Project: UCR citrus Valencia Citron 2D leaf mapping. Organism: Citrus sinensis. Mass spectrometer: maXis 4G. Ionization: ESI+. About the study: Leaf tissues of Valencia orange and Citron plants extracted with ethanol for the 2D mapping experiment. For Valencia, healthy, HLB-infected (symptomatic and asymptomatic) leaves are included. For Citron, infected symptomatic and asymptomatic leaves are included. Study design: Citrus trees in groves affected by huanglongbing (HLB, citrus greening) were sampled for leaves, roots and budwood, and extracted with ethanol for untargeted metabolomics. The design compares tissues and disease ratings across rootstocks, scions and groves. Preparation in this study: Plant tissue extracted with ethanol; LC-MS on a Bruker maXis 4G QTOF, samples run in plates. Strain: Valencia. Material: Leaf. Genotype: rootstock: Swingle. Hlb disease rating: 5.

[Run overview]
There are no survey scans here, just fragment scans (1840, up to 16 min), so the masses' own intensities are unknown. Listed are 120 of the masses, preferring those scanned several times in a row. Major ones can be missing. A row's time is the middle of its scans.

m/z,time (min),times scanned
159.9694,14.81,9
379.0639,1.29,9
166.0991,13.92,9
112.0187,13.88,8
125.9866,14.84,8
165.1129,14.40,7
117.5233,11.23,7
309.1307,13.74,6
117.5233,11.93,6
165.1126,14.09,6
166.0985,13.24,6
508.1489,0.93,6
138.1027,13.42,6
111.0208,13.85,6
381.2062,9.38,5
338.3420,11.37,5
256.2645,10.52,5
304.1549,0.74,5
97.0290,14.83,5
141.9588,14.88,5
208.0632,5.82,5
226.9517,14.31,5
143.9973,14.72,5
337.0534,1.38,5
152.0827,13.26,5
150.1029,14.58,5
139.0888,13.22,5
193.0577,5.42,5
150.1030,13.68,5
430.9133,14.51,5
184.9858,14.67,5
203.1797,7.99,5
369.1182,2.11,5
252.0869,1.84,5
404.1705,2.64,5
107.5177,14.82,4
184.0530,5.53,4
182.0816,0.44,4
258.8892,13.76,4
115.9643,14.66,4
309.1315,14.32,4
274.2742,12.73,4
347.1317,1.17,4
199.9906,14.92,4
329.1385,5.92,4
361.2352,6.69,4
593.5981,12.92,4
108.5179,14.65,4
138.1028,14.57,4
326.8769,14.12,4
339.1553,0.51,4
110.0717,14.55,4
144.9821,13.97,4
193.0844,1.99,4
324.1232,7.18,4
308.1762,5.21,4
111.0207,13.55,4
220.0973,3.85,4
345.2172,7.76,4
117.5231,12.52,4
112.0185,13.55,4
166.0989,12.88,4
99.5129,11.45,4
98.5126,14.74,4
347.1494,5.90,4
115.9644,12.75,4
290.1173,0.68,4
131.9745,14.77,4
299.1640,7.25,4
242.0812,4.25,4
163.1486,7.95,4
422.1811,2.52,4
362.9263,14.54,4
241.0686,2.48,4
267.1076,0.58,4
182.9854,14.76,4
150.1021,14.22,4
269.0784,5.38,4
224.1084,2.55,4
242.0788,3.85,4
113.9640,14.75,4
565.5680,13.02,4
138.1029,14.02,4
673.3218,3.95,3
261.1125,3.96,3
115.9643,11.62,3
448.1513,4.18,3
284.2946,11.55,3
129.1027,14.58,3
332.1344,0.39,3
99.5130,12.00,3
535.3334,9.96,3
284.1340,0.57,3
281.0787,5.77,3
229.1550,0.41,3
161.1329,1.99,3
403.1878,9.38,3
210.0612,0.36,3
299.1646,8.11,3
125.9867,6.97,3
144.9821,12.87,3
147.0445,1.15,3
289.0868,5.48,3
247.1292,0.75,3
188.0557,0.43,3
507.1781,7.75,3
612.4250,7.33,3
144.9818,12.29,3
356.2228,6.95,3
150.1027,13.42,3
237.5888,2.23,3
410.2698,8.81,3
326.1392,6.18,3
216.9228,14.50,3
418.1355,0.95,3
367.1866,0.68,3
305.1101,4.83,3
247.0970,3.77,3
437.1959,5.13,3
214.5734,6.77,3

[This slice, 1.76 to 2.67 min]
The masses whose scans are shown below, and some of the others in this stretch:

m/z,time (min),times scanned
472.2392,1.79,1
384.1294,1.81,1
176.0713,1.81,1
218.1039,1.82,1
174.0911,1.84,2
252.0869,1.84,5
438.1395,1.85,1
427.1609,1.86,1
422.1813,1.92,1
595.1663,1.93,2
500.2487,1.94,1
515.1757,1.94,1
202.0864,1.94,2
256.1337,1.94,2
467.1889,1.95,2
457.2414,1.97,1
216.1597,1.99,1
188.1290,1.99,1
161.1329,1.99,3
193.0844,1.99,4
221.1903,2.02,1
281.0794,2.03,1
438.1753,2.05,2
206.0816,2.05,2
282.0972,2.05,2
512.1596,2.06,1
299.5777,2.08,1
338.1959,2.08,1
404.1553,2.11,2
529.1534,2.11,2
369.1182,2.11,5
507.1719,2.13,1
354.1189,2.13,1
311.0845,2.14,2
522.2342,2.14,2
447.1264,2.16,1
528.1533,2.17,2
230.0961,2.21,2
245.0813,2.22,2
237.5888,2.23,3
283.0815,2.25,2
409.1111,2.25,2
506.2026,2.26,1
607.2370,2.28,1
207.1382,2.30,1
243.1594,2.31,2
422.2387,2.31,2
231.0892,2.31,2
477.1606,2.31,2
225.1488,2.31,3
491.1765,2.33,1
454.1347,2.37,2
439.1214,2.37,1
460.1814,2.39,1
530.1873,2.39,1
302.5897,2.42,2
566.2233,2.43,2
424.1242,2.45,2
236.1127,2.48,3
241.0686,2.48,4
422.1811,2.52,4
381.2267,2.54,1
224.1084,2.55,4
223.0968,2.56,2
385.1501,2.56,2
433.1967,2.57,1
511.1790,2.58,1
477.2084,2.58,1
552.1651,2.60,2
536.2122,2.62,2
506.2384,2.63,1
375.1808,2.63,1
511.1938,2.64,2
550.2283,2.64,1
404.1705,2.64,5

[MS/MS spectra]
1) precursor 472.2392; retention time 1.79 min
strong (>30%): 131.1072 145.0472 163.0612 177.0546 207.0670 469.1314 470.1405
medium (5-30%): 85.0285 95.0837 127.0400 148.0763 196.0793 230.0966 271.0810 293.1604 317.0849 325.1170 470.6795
Best ion formula, uncertain: C19H38NO12+.

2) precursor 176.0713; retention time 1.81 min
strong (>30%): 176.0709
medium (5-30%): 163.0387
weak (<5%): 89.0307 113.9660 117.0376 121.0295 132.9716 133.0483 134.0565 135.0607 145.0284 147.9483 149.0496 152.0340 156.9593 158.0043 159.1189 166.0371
Composition C10H10NO2+; not identified further. A better scan would help confirm this.

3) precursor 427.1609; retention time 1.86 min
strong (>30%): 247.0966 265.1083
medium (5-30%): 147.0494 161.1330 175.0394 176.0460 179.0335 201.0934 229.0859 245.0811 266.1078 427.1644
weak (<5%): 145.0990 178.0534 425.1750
Likely formula C20H26O10 ([M+H]+, ion C20H27O10+). Confidence 0.83.
Peak formulas, by exact mass:
427.1644 precursor
265.1083 C14H17O5+
247.0966 C14H15O4+
245.0811 C14H13O4+
229.0859 C14H13O3+
179.0335 C9H7O4+
175.0394 C10H7O3+
161.1330 C12H17+
Ranked candidates for C20H26O10 [M+H]+:
CC(C)(OC1OC(CO)C(O)C(O)C1O)C(O)Cc1cc2ccc(=O)oc2cc1O, p=0.10
CC(C)(OC1OC(CO)C(O)C(O)C1O)C(O)Cc1c(O)ccc2ccc(=O)oc12, p=0.09
other, p=0.81

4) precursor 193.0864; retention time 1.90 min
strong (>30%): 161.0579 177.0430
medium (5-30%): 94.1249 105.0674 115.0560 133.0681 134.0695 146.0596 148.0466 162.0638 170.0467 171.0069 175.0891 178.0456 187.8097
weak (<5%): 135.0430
Likely formula C11H12O3 ([M+H]+, ion C11H13O3+). Some main peaks are unassigned, so the spectrum may be mixed.

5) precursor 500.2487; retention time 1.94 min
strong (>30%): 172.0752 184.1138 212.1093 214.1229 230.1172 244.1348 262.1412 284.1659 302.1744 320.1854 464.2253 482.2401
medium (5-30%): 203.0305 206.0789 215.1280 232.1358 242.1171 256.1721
Likely formula C24H37NO10 ([M+H]+, ion C24H38NO10+). Confidence 0.95.
Peak formulas, by exact mass:
482.2401 C24H36NO9+
320.1854 C18H26NO4+
302.1744 C18H24NO3+
242.1171 C15H16NO2+
230.1172 C14H16NO2+
214.1229 C14H16NO+
172.0752 C11H10NO+

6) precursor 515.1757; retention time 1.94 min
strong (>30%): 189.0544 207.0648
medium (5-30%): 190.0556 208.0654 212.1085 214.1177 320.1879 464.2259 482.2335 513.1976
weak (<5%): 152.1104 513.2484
Best ion formula, uncertain: C23H31O13+. Confidence 0.55.
Peak formulas, by exact mass:
207.0648 C11H11O4+
189.0544 C11H9O3+

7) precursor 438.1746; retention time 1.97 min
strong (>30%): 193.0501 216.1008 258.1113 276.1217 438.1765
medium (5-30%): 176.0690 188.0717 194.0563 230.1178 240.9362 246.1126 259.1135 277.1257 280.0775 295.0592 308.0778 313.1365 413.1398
Likely formula C21H27NO9 ([M+H]+, ion C21H28NO9+). Confidence 0.92.
Peak formulas, by exact mass:
438.1765 precursor
308.0778 C14H14NO7+
246.1126 C14H16NO3+
230.1178 C14H16NO2+
193.0501 C10H9O4+
188.0717 C11H10NO2+

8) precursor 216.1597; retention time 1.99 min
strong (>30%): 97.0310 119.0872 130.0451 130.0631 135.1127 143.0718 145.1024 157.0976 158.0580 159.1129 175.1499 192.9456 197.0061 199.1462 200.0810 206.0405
Best ion formula, uncertain: C11H22NO3+. Some main peaks are unassigned, so the spectrum may be mixed.

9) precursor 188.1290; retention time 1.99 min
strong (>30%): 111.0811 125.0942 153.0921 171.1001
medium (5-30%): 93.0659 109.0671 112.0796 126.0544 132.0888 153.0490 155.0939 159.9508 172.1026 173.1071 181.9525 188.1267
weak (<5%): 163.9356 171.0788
Composition C9H18NO3+; not identified further. A better scan would help confirm this.

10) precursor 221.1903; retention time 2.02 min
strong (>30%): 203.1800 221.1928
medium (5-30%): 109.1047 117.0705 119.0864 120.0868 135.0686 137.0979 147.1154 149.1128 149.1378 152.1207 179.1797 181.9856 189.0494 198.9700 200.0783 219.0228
Precursor loses H2O to 203.1800, C2H2O to 179.1797. No formula scored well. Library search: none.

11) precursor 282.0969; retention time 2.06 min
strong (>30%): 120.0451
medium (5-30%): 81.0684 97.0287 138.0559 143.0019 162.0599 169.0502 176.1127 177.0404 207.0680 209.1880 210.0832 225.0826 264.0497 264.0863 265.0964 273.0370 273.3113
Composition C13H16NO6+; not identified further. A better scan would help confirm this.

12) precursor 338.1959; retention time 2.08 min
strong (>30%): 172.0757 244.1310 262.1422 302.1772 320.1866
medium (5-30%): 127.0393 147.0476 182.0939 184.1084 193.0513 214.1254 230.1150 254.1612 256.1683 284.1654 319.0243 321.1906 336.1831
Best ion formula, uncertain: C18H28NO5+.

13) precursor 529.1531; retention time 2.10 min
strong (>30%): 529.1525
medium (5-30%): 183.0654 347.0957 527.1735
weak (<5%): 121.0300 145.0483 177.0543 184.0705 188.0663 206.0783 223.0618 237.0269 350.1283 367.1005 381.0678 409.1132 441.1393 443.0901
Composition C21H30NaO14+; not identified further. Confidence 0.98.
Peak formulas, by exact mass:
529.1525 precursor
441.1393 C20H25O11+
409.1132 C19H21O10+
381.0678 C13H17O13+
367.1005 C15H20NaO9+
347.0957 C12H20NaO10+
183.0654 C9H11O4+
177.0543 C10H9O3+
145.0483 C4H10NaO4+

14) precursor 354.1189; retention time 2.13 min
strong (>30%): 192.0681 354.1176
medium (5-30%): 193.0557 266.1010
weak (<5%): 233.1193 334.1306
Best ion formula, uncertain: C16H20NO8+. A better scan would help confirm this. Some main peaks are unassigned, so the spectrum may be mixed.

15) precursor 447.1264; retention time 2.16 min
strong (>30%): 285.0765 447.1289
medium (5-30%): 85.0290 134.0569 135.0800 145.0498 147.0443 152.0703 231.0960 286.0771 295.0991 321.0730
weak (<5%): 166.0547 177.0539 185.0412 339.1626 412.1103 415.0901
Likely formula C20H24O10 ([M+Na]+, ion C20H24NaO10+). Confidence 0.85.
Peak formulas, by exact mass:
447.1289 precursor
285.0765 C16H13O5+
177.0539 C10H9O3+
147.0443 C9H7O2+
145.0498 C6H9O4+
135.0800 C9H11O+
85.0290 C4H5O2+
Ranked candidates for C20H24O10 [M+Na]+:
Rutarin, CC(C)(O)C1Cc2cc3ccc(=O)oc3c(OC3OC(CO)C(O)C(O)C3O)c2O1, p=0.11
other, p=0.89

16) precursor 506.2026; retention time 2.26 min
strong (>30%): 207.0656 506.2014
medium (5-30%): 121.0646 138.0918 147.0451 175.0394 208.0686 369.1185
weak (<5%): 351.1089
Likely formula C25H31NO10 ([M+H]+, ion C25H32NO10+). Confidence 0.98.
Peak formulas, by exact mass:
506.2014 precursor
369.1185 C17H21O9+
351.1089 C17H19O8+
207.0656 C11H11O4+
175.0394 C10H7O3+
147.0451 C9H7O2+
138.0918 C8H12NO+
121.0646 C8H9O+
Ranked candidates for C25H31NO10 [M+H]+:
COc1cc(C=CC(=O)OCC2OC(Oc3ccc(CCN)cc3)C(O)C(O)C2O)cc(OC)c1O (in silico), p=0.19
other, p=0.81

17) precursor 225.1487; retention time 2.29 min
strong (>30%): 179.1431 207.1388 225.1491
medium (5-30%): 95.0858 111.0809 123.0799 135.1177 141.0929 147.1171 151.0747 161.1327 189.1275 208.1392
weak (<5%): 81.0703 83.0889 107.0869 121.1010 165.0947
Likely formula C13H20O3 ([M+H]+, ion C13H21O3+). Confidence 0.93.
Peak formulas, by exact mass:
225.1491 precursor
207.1388 C13H19O2+
189.1275 C13H17O+
179.1431 C12H19O+
161.1327 C12H17+
151.0747 C9H11O2+
147.1171 C11H15+
135.1177 C10H15+
123.0799 C8H11O+
121.1010 C9H13+
111.0809 C7H11O+
95.0858 C7H11+
81.0703 C6H9+

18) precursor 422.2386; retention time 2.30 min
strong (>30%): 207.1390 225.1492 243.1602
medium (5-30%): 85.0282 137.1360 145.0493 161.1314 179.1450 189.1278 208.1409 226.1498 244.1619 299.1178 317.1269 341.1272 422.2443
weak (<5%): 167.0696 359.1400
Likely formula C19H32O9 ([M+NH4]+, ion C19H36NO9+). Confidence 0.94.
Peak formulas, by exact mass:
243.1602 C13H23O4+
225.1492 C13H21O3+
207.1390 C13H19O2+
189.1278 C13H17O+
167.0696 C9H11O3+
145.0493 C6H9O4+
85.0282 C4H5O2+

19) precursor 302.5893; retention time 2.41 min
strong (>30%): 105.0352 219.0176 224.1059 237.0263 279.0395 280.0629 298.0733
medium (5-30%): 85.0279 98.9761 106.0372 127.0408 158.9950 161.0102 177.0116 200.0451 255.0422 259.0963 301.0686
Small ions: 85.0279 C4H5O2+. No formula scored well. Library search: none.

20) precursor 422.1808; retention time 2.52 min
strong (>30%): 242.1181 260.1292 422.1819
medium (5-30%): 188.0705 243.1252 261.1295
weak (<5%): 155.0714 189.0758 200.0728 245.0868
Likely formula C21H27NO8 ([M+H]+, ion C21H28NO8+). Confidence 0.96.
Peak formulas, by exact mass:
422.1819 precursor
260.1292 C15H18NO3+
243.1252 C15H17NO2+•
242.1181 C15H16NO2+
188.0705 C11H10NO2+
155.0714 C8H11O3+

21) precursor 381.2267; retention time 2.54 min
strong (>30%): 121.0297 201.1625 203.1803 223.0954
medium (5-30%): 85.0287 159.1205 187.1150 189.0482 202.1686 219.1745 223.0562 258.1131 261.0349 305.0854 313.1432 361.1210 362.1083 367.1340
Precursor loses C6H10O5 to 219.1745, C6H12O6 to 201.1625. Small ions: 85.0287 C4H5O2+. No formula scored well. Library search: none.

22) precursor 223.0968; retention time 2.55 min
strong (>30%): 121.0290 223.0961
Likely formula C12H14O4 ([M+H]+, ion C12H15O4+). Confidence 0.89. Class: Benzene and substituted derivatives.
Peak formulas, by exact mass:
223.0961 precursor
121.0290 C7H5O2+

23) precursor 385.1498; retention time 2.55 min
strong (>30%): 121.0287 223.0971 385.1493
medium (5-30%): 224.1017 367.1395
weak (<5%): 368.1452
Composition C18H25O9+; not identified further. Confidence 0.99.
Peak formulas, by exact mass:
385.1493 precursor
367.1395 C18H23O8+
223.0971 C12H15O4+
121.0287 C7H5O2+

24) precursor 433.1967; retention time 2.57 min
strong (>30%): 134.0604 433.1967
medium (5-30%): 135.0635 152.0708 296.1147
Likely formula C22H28N2O7 ([M+H]+, ion C22H29N2O7+). Confidence 0.99. Class: Benzene and substituted derivatives.
Peak formulas, by exact mass:
433.1967 precursor
152.0708 C8H10NO2+
134.0604 C8H8NO+
Ranked candidates for C22H28N2O7 [M+H]+:
CNc1ccccc1C(=O)OCC1OC(Oc2ccc(CCN)cc2)C(O)C(O)C1O (in silico), p=0.19
other, p=0.81

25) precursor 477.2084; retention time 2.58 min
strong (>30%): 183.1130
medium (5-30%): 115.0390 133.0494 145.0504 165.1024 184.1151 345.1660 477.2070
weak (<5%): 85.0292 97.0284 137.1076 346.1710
Best ion formula, uncertain: C20H33N2O11+. Another ion of the same compound would help confirm this. Confidence 0.58.
Peak formulas, by exact mass:
345.1660 C15H25N2O7+
183.1130 C9H15N2O2+
165.1024 C9H13N2O+
145.0504 C6H9O4+
137.1076 C8H13N2+
133.0494 C5H9O4+
115.0390 C5H7O3+
97.0284 C5H5O2+
85.0292 C4H5O2+

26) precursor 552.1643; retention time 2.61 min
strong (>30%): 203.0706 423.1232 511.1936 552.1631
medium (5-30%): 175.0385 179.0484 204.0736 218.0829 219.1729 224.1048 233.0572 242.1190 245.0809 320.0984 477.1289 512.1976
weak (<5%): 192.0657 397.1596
Likely formula C24H29N3O10S ([M+H]+, ion C24H30N3O10S+). Confidence 0.86.
Peak formulas, by exact mass:
552.1631 precursor
423.1232 C19H23N2O7S+
320.0984 C12H18NO9+
224.1048 C12H16O4+•
203.0706 C12H11O3+
192.0657 C10H10NO3+
175.0385 C10H7O3+
Ranked candidates for C24H29N3O10S [M+H]+:
CC1(C)Oc2ccc3ccc(=O)oc3c2C(SCC(NC(=O)CCC(N)C(=O)O)C(=O)NCC(=O)O)C1O (in silico), p=0.16
other, p=0.84

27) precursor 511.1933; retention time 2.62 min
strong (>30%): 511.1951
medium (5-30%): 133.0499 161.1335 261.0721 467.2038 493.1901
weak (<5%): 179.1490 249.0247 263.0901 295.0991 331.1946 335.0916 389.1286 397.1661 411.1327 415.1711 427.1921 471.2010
Best ion formula, uncertain: C26H32NaO9+. A better scan would help confirm this.

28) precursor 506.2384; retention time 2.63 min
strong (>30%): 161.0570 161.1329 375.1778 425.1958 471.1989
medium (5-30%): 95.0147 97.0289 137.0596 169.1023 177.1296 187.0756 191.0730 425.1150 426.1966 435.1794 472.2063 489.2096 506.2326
Best ion formula, uncertain: C26H36NO9+. A better scan would help confirm this.

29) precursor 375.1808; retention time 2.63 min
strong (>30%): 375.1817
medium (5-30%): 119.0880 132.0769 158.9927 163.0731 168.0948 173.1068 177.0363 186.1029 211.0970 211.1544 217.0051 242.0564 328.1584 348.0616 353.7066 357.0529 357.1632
Best ion formula, uncertain: C21H27O6+.

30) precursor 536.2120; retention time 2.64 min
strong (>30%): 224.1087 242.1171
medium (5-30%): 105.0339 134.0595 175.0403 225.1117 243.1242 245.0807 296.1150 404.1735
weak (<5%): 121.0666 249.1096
Best ion formula, uncertain: C26H34NO11+. Confidence 0.68.
Peak formulas, by exact mass:
245.0807 C14H13O4+
242.1171 C15H16NO2+
134.0595 C8H8NO+
105.0339 C7H5O+

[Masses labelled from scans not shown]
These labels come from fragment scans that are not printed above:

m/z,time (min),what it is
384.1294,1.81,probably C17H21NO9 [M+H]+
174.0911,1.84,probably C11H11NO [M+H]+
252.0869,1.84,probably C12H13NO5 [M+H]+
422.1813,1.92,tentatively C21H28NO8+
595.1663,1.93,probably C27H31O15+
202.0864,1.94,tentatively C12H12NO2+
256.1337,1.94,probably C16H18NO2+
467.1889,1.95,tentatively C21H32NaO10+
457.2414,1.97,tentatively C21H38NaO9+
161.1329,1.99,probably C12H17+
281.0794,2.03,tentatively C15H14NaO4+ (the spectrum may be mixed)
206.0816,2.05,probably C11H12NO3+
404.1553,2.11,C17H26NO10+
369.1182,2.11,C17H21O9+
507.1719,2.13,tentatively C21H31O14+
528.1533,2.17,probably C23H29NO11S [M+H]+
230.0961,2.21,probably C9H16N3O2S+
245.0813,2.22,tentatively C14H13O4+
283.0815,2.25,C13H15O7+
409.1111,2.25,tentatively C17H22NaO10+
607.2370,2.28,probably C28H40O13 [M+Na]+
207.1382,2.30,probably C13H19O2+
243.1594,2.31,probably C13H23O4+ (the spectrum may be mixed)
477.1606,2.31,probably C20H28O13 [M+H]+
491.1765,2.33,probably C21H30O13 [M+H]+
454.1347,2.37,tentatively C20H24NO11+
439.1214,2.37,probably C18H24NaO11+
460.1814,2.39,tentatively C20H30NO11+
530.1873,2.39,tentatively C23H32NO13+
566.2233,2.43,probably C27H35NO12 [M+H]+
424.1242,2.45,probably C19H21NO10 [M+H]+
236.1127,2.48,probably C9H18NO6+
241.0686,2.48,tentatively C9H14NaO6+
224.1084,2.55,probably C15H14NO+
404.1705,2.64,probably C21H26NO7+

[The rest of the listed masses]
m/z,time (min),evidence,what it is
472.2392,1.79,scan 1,tentatively C19H38NO12+
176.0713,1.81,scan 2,probably C10H10NO2+
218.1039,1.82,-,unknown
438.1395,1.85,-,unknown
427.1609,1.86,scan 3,probably C20H26O10 [M+H]+
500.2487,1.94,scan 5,probably C24H37NO10 [M+H]+
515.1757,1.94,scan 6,tentatively C23H31O13+
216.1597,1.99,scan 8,tentatively C11H22NO3+ (the spectrum may be mixed)
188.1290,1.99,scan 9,probably C9H18NO3+
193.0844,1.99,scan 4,probably C11H12O3 [M+H]+ (the spectrum may be mixed)
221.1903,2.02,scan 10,unknown
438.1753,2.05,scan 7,probably C21H27NO9 [M+H]+
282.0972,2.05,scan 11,probably C13H16NO6+
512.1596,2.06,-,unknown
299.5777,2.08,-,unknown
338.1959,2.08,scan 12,tentatively C18H28NO5+
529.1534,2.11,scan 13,C21H30NaO14+
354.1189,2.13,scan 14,tentatively C16H20NO8+ (the spectrum may be mixed)
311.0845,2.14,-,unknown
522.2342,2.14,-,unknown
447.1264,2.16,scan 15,probably C20H24O10 [M+Na]+
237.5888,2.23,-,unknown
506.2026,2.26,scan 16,probably C25H31NO10 [M+H]+
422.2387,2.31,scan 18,probably C19H32O9 [M+NH4]+
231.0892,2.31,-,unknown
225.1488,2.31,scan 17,probably C13H20O3 [M+H]+
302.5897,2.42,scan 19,unknown
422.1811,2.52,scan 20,probably C21H27NO8 [M+H]+
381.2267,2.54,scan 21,unknown
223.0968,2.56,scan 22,probably C12H14O4 [M+H]+
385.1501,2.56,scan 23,C18H25O9+
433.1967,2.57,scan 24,probably C22H28N2O7 [M+H]+
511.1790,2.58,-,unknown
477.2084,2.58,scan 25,tentatively C20H33N2O11+
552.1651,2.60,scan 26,probably C24H29N3O10S [M+H]+
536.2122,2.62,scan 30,tentatively C26H34NO11+
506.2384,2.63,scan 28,tentatively C26H36NO9+
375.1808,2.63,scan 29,tentatively C21H27O6+
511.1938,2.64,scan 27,tentatively C26H32NaO9+
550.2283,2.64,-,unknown